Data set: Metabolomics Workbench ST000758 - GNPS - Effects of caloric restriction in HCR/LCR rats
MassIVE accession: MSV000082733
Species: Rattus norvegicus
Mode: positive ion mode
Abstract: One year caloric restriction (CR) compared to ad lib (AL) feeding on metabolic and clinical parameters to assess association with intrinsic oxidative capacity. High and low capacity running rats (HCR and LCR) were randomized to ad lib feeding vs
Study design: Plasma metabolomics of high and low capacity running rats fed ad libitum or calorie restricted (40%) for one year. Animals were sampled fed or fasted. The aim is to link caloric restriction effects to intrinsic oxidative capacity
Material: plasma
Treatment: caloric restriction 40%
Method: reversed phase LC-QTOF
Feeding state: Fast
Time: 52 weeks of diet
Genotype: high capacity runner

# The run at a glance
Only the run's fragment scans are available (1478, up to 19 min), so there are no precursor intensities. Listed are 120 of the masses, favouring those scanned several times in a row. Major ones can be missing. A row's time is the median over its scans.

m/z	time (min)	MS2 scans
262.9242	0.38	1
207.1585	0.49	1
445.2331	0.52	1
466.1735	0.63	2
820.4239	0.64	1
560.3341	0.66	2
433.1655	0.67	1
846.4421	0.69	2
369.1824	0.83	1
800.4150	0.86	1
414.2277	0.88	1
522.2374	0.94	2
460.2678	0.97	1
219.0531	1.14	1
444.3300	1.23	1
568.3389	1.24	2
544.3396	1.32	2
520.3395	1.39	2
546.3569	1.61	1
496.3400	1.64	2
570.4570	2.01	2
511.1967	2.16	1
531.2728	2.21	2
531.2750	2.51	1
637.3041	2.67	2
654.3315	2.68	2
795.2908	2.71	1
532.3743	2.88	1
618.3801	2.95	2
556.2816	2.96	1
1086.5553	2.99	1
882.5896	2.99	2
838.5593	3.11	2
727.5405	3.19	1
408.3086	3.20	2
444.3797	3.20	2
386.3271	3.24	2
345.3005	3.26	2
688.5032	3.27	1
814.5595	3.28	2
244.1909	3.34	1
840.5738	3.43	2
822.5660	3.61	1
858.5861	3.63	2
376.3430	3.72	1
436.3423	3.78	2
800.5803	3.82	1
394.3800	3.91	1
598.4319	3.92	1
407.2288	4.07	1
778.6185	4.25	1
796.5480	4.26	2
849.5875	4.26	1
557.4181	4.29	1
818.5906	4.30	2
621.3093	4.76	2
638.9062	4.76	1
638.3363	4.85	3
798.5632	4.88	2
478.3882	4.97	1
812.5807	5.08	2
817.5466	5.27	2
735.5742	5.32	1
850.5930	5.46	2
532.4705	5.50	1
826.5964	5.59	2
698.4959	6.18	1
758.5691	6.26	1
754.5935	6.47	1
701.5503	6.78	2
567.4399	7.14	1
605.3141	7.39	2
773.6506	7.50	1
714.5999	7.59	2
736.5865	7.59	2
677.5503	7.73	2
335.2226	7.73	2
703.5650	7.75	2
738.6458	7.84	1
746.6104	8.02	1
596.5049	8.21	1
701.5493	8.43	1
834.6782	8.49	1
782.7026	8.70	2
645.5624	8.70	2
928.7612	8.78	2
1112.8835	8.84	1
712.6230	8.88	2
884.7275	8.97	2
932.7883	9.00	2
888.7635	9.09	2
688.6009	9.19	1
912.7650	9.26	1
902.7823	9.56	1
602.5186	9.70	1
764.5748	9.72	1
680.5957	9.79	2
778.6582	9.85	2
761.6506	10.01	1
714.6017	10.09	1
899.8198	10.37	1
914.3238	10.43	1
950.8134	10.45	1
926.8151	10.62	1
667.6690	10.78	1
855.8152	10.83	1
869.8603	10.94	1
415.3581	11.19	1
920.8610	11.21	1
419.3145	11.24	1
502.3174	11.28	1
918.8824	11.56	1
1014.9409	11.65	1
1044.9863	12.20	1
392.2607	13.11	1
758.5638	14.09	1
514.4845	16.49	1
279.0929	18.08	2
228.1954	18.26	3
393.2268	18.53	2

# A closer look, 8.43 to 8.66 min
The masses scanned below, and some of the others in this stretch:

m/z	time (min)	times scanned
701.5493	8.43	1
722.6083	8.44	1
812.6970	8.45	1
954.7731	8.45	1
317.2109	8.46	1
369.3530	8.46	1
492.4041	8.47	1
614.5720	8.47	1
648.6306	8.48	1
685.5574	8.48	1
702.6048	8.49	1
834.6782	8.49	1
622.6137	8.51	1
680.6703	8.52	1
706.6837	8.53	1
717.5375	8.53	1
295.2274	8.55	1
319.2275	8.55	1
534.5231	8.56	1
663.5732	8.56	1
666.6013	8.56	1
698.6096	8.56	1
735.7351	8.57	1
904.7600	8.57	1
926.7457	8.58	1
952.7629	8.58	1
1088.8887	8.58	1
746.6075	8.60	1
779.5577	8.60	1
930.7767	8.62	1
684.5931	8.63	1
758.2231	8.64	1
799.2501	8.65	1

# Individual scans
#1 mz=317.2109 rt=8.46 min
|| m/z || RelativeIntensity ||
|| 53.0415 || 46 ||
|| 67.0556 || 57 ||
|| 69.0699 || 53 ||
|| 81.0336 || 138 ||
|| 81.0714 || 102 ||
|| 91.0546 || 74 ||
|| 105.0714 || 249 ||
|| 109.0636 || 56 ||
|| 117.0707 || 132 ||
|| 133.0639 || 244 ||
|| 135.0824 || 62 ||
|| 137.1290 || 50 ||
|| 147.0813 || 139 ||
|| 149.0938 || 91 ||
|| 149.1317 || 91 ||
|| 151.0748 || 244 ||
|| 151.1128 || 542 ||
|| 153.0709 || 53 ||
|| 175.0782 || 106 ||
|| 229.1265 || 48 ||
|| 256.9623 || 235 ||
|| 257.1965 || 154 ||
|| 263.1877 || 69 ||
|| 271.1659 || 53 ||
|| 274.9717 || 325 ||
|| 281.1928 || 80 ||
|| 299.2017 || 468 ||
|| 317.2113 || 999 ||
Composition C20H29O3+; not identified further. This scan alone may not settle the call.

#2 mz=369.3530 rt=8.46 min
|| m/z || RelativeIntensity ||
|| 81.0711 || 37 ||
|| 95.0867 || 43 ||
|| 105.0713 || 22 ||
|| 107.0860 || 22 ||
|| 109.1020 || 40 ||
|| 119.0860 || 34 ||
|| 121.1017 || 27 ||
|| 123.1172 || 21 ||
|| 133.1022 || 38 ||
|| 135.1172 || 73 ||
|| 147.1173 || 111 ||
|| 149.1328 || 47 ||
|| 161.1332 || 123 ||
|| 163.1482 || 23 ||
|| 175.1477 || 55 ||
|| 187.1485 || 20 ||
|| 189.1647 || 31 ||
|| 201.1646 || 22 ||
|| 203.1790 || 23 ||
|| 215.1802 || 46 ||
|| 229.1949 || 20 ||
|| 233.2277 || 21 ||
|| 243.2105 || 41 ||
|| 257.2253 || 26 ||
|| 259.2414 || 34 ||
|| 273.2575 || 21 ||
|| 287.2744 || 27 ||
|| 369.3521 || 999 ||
Composition C27H45+; not identified further. Estimated probability 1.00. Likely class: Steroids and steroid derivatives.
Annotated peaks: 81.0711 C6H9+ | 95.0867 C7H11+ | 107.0860 C8H11+ | 109.1020 C8H13+ | 119.0860 C9H11+ | 121.1017 C9H13+ | 123.1172 C9H15+ | 133.1022 C10H13+ | 135.1172 C10H15+ | 147.1173 C11H15+ | 149.1328 C11H17+ | 161.1332 C12H17+ | 163.1482 C12H19+ | 175.1477 C13H19+ | 187.1485 C14H19+ | 189.1647 C14H21+ | 201.1646 C15H21+ | 203.1790 C15H23+ | 215.1802 C16H23+ | 229.1949 C17H25+ | 233.2277 C17H29+ | 243.2105 C18H27+ | 257.2253 C19H29+ | 259.2414 C19H31+ | 273.2575 C20H33+ (C7H12 lost) | 287.2744 C21H35+ (C6H10 lost) | 369.3521 C27H45+ (precursor)

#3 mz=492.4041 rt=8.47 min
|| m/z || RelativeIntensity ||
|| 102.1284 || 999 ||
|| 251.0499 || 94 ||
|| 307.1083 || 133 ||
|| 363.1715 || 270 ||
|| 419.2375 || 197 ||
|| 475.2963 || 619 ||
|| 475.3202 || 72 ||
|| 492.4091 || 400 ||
Best ion formula, uncertain: C30H54NO4+. This scan alone may not settle the call.

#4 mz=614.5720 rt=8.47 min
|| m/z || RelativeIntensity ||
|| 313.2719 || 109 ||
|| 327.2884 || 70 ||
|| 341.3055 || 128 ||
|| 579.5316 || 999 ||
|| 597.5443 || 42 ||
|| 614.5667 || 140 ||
Composition C37H76NO5+; not identified further. This scan alone may not settle the call.

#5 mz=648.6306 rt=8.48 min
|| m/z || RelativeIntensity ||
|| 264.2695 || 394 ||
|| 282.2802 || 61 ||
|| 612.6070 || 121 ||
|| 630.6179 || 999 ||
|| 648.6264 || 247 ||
Fragments are those of a ceramide. Mass fits Cer 18:1;O2/24:1, C42H81NO3, as [M+H]+.
Annotated peaks: 264.2695 C18H34N+ | 282.2802 C18H36NO+ | 612.6070 C42H78NO+ (2 H2O lost) | 630.6179 C42H80NO2+ (H2O lost) | 648.6264 C42H82NO3+ (precursor)

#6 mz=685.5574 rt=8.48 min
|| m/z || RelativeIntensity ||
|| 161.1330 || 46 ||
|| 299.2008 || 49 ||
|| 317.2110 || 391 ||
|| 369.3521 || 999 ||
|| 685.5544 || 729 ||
Best ion formula, uncertain: C47H73O3+. Estimated probability 0.57.
Chance of each structure: CCCCCC(O)C=CC1C(=O)C=CC1CC=CCCCC(=O)OC1CCC2(C)C(=CCC3C2CCC2(C)C(C(C)CCCC(C)C)CCC32)C1 as [M+H-H2O]+, p=0.12 | CCCCCC=CC=C1C(=O)C=CC1CC=CCCCC(=O)OC1CCC2(C)C(=CCC3C2CCC2(C)C(C(C)CCCC(C)C)CCC32)C1 as [M+H]+ (in silico), p=0.05 | CCCCCC(O)C=CC1C(O)CC(=O)C1CC=CCCCC(=O)OC1CCC2(C)C(=CCC3C2CCC2(C)C(C(C)CCCC(C)C)CCC32)C1 as [M+H-2H2O]+, p=0.05 | none of these, p=0.78
Annotated peaks: 161.1330 C12H17+ | 299.2008 C20H27O2+ | 317.2110 C20H29O3+ | 369.3521 C27H45+ | 685.5544 C47H73O3+ (precursor)

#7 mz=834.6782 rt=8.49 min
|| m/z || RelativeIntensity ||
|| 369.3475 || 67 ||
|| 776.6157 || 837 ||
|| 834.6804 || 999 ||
Lipid HexCer 42:1;O2 (C48H93NO8, [M+Na]+); chains and positions are not fixed. This ion alone may not settle the call. Estimated probability 0.93.

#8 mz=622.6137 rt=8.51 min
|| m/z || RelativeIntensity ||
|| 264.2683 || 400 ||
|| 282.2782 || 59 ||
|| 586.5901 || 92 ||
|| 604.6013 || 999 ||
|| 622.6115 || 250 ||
ceramide; Cer 18:1;O2/22:0; C40H79NO3; [M+H]+.
Annotated peaks: 264.2683 C18H34N+ | 282.2782 C18H36NO+ | 586.5901 C40H76NO+ (2 H2O lost) | 604.6013 C40H78NO2+ (H2O lost) | 622.6115 C40H80NO3+ (precursor)

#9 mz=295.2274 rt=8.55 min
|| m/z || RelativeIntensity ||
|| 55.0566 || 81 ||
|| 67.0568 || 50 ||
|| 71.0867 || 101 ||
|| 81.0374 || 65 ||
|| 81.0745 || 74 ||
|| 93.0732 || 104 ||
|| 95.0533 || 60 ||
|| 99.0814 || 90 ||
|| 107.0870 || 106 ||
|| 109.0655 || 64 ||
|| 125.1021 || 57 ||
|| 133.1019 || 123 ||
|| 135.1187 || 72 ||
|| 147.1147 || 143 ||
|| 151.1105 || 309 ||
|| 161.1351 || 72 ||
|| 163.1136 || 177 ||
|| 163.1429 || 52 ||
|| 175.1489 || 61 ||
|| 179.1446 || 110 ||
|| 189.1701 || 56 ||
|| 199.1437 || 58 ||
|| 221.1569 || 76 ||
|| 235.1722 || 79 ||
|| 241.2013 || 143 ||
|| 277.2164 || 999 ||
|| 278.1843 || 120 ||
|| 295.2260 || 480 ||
C18H31O3+; most likely C18H30O3 as [M+H]+. No structure assigned. This scan alone may not settle the call. Estimated probability 0.83.
Annotated peaks: 71.0867 C5H11+ | 99.0814 C6H11O+ | 109.0655 C7H9O+ | 133.1019 C10H13+ | 175.1489 C13H19+ | 179.1446 C12H19O+ | 277.2164 C18H29O2+ (H2O lost) | 295.2260 C18H31O3+ (precursor)

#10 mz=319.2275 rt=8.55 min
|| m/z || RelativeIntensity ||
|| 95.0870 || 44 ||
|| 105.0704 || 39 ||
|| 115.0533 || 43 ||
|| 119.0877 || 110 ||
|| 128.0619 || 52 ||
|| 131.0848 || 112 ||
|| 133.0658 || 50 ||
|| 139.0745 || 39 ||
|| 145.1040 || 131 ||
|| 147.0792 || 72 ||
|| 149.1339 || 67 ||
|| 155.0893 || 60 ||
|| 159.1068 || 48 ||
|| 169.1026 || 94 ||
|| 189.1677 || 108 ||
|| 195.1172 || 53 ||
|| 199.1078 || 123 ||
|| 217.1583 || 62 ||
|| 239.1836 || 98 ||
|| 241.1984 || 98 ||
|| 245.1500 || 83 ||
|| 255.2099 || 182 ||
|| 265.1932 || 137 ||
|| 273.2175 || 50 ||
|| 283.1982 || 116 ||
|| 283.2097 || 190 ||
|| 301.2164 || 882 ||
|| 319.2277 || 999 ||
Composition C20H31O3+; not identified further. This scan alone may not settle the call. Estimated probability 0.95.
Annotated peaks: 105.0704 C8H9+ | 131.0848 C10H11+ | 133.0658 C9H9O+ | 149.1339 C11H17+ | 169.1026 C13H13+ | 217.1583 C15H21O+ | 255.2099 C19H27+ (CH2O2 + H2O lost) | 301.2164 C20H29O2+ (H2O lost) | 319.2277 C20H31O3+ (precursor)

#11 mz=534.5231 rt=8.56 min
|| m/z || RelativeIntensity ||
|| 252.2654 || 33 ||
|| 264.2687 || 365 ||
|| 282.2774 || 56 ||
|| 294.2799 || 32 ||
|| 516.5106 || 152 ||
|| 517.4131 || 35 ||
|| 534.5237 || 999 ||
Fragments are those of a ceramide. Mass fits Cer 18:1;O2/17:0, C35H69NO3, as [M+H-H2O]+. Double-bond positions are not determined.
Annotated peaks: 264.2687 C18H34N+ | 294.2799 C19H36NO+ | 534.5237 C35H68NO2+ (precursor)

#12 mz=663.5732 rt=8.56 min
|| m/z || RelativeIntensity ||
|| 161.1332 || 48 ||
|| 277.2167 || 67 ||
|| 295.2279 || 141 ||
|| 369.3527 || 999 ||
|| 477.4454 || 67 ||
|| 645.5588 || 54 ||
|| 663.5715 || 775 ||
C45H75O3+; most likely C45H74O3 as [M+H]+. No structure assigned. Estimated probability 0.98. Likely class: Steroids and steroid derivatives.
Chance of each structure for C45H74O3 [M+H]+: CCCCCc1oc(CCCCCCC(=O)OC2CCC3(C)C(=CCC4C3CCC3(C)C(C(C)CCCC(C)C)CCC43)C2)c(C)c1C, p=0.14 | none of these, p=0.86
Annotated peaks: 161.1332 C12H17+ | 277.2167 C18H29O2+ | 295.2279 C18H31O3+ | 369.3527 C27H45+ | 477.4454 C35H57+ | 645.5588 C45H73O2+ (H2O lost) | 663.5715 C45H75O3+ (precursor)

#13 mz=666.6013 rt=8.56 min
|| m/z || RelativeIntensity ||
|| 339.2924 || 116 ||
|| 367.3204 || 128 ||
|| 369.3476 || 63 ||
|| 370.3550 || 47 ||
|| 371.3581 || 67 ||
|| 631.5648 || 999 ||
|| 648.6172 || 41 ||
C41H80NO5+; most likely C41H76O5 as [M+NH4]+. No structure assigned. Estimated probability 0.86. Likely class: Glycerolipids. This scan alone may not settle the call.
Annotated peaks: 367.3204 C23H43O3+ | 631.5648 C41H75O4+ (H2O + NH3 lost)

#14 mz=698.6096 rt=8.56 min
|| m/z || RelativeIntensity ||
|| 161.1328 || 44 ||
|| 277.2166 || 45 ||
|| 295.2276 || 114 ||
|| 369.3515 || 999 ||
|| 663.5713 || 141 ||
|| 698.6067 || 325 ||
C45H80NO4+; most likely C45H76O4 as [M+NH4]+. No structure assigned. Estimated probability 0.99. Likely class: Steroids and steroid derivatives.
Annotated peaks: 161.1328 C12H17+ | 277.2166 C18H29O2+ | 295.2276 C18H31O3+ | 369.3515 C27H45+ | 663.5713 C45H75O3+ (H2O + NH3 lost) | 698.6067 C45H80NO4+ (precursor)

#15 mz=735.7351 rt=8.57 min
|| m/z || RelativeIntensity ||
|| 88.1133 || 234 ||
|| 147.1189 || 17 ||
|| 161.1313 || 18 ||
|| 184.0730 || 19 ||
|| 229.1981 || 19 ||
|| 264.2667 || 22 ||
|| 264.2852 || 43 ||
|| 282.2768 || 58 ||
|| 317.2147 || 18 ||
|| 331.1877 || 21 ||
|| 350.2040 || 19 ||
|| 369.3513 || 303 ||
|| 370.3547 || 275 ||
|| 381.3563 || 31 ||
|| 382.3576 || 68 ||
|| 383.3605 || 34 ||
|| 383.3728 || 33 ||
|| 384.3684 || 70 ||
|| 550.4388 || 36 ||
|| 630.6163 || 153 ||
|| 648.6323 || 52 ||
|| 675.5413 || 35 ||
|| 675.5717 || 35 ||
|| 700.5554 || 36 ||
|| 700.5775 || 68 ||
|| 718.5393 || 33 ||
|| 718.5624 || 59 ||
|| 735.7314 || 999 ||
Tentative formulas, best first: C47H95N2O3+ 0.21. Small ions: 88.1133 C5H14N+.

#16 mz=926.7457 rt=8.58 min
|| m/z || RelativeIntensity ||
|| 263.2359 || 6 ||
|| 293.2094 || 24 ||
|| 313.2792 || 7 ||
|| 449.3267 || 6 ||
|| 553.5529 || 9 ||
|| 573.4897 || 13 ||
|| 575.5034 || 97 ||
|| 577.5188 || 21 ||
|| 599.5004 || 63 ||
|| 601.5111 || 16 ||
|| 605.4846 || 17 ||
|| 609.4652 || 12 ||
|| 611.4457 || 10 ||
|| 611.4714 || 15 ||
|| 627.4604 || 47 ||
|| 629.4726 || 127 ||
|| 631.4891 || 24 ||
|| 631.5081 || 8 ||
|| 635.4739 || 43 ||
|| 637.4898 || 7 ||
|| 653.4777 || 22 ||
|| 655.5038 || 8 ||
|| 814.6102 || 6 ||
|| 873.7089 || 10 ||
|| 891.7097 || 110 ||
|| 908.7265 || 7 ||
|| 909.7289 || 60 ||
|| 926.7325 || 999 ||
Composition C55H101NNaO8+; not identified further. This ion alone may not settle the call. Estimated probability 0.95.
Annotated peaks: 293.2094 C16H30NaO3+ | 553.5529 C36H73O3+ | 599.5004 C37H68NaO4+ | 601.5111 C38H67NO4+• | 627.4604 C37H64NaO6+ | 629.4726 C37H66NaO6+ | 631.4891 C37H68NaO6+ | 653.4777 C39H66NaO6+

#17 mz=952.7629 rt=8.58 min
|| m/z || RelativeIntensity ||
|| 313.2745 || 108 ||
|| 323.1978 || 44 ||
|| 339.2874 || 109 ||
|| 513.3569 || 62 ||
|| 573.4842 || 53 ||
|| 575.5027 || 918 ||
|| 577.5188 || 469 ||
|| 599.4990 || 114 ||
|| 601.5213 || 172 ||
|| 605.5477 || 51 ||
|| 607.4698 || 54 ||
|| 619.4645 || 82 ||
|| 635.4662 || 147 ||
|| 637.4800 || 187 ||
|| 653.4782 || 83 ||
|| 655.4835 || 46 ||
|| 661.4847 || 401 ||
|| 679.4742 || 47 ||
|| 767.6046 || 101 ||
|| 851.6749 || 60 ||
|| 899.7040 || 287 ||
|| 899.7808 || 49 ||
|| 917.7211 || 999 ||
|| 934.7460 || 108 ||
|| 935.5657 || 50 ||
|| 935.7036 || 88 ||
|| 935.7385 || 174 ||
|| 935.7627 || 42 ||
Best ion formula, uncertain: C57H103NNaO8+. This ion alone may not settle the call. Estimated probability 0.78.
Annotated peaks: 313.2745 C19H37O3+ | 323.1978 C20H28NaO2+ | 339.2874 C19H40NaO3+ | 573.4842 C35H66NaO4+ | 599.4990 C37H68NaO4+ | 607.4698 C38H64NaO4+ | 635.4662 C39H64NaO5+ | 637.4800 C39H66NaO5+ | 653.4782 C39H66NaO6+ | 767.6046 C46H82NNaO6+• | 934.7460 C57H101NNaO7+ (H2O lost) | 935.7385 C57H100NaO8+ (NH3 lost)

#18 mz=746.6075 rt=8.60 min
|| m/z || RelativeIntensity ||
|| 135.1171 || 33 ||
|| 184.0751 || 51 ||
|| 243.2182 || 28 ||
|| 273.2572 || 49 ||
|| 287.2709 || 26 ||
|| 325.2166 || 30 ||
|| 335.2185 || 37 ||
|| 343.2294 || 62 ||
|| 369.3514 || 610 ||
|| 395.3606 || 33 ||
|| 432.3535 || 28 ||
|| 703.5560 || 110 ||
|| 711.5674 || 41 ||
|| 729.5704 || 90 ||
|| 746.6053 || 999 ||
Best ion formula, uncertain: C49H80NO4+. Estimated probability 0.55.
Annotated peaks: 135.1171 C10H15+ | 184.0751 C12H10NO+ | 273.2572 C20H33+ | 325.2166 C22H29O2+ | 343.2294 C22H31O3+ | 369.3514 C27H45+ | 703.5560 C46H73NO4+• | 746.6053 C49H80NO4+ (precursor)

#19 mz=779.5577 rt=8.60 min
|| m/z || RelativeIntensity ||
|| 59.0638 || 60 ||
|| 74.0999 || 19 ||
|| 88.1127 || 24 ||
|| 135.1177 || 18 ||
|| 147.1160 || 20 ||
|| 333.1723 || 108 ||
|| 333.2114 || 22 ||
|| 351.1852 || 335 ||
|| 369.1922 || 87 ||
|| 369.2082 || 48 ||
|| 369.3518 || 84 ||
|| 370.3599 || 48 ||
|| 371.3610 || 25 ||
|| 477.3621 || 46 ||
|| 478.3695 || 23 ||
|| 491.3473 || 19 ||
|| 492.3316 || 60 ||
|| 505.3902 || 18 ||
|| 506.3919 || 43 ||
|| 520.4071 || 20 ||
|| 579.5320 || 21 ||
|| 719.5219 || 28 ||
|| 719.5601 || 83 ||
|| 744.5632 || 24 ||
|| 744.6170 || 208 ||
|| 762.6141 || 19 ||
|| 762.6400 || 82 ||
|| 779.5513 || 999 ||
Small ions: 135.1177 C10H15+, 88.1127 C5H14N+.

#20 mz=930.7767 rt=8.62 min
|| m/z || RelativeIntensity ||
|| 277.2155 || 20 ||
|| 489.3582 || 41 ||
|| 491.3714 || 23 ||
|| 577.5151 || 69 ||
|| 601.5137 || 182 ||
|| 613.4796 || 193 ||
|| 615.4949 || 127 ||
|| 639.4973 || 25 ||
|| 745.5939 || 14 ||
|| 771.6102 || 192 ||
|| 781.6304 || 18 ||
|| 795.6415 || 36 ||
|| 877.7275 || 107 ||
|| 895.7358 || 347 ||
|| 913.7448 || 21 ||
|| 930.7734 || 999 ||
C57H104NO8+; most likely C57H100O8 as [M+NH4]+. No structure assigned. Estimated probability 0.94. Likely class: Glycerolipids.
Annotated peaks: 277.2155 C18H29O2+ | 489.3582 C30H49O5+ | 771.6102 C48H83O7+ | 877.7275 C57H97O6+ (2 H2O + NH3 lost) | 895.7358 C57H99O7+ (H2O + NH3 lost) | 930.7734 C57H104NO8+ (precursor)

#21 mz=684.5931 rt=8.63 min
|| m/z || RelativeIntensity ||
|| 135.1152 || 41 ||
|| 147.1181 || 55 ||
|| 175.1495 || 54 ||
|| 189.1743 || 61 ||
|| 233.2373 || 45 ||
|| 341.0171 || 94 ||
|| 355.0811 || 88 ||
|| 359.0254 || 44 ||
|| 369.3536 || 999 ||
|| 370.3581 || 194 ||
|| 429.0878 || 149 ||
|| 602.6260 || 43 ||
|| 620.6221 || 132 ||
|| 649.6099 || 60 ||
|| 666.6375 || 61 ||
Best ion formula, uncertain: C44H78NO4+. Estimated probability 0.54.
Annotated peaks: 147.1181 C11H15+ | 175.1495 C13H19+ | 369.3536 C27H45+

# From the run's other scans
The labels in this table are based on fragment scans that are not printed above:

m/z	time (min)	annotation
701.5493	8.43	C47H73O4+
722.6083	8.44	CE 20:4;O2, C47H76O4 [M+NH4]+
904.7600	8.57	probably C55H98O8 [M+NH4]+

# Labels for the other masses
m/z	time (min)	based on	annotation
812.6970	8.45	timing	probably [M+H]+ of the molecule that gives 834.6782 (likely HexCer 42:1;O2)
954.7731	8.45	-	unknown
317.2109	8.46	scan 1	probably C20H29O3+
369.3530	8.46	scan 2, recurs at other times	C27H45+ (perhaps background, or a peak's tail)
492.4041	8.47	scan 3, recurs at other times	tentatively C30H54NO4+ (perhaps background, or a peak's tail)
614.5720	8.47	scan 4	probably C37H76NO5+
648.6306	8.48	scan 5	Cer 18:1;O2/24:1, C42H81NO3 [M+H]+
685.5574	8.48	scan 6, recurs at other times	tentatively C47H73O3+ (perhaps background, or a peak's tail)
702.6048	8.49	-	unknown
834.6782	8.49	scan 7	likely HexCer 42:1;O2, C48H93NO8 [M+Na]+
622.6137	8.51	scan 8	Cer 18:1;O2/22:0, C40H79NO3 [M+H]+
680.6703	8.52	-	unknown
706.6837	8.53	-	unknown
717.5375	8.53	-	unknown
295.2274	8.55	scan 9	probably C18H30O3 [M+H]+
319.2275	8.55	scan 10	probably C20H31O3+
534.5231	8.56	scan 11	Cer 18:1;O2/17:0, C35H69NO3 [M+H-H2O]+
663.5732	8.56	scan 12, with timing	probably [M+H-H2O]+ of the molecule that gives 698.6096 (C45H76O4)
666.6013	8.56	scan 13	probably C41H76O5 [M+NH4]+
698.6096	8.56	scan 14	probably C45H76O4 [M+NH4]+
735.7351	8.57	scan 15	unknown
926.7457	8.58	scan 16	probably C55H101NNaO8+
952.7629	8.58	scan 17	tentatively C57H103NNaO8+
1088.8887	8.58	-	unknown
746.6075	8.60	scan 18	tentatively C49H80NO4+
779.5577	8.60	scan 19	unknown
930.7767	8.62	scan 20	probably C57H100O8 [M+NH4]+
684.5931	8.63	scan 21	tentatively C44H78NO4+
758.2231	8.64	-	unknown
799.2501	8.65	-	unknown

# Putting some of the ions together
- At 8.49 min, 2 masses probably come from one molecule, likely HexCer 42:1;O2 (C48H93NO8): 834.6782 [M+Na]+ and 812.6970 [M+H]+.
- At 8.56 min, 2 masses probably come from one molecule, C45H76O4: 698.6096 [M+NH4]+ and 663.5732 [M+H-H2O]+.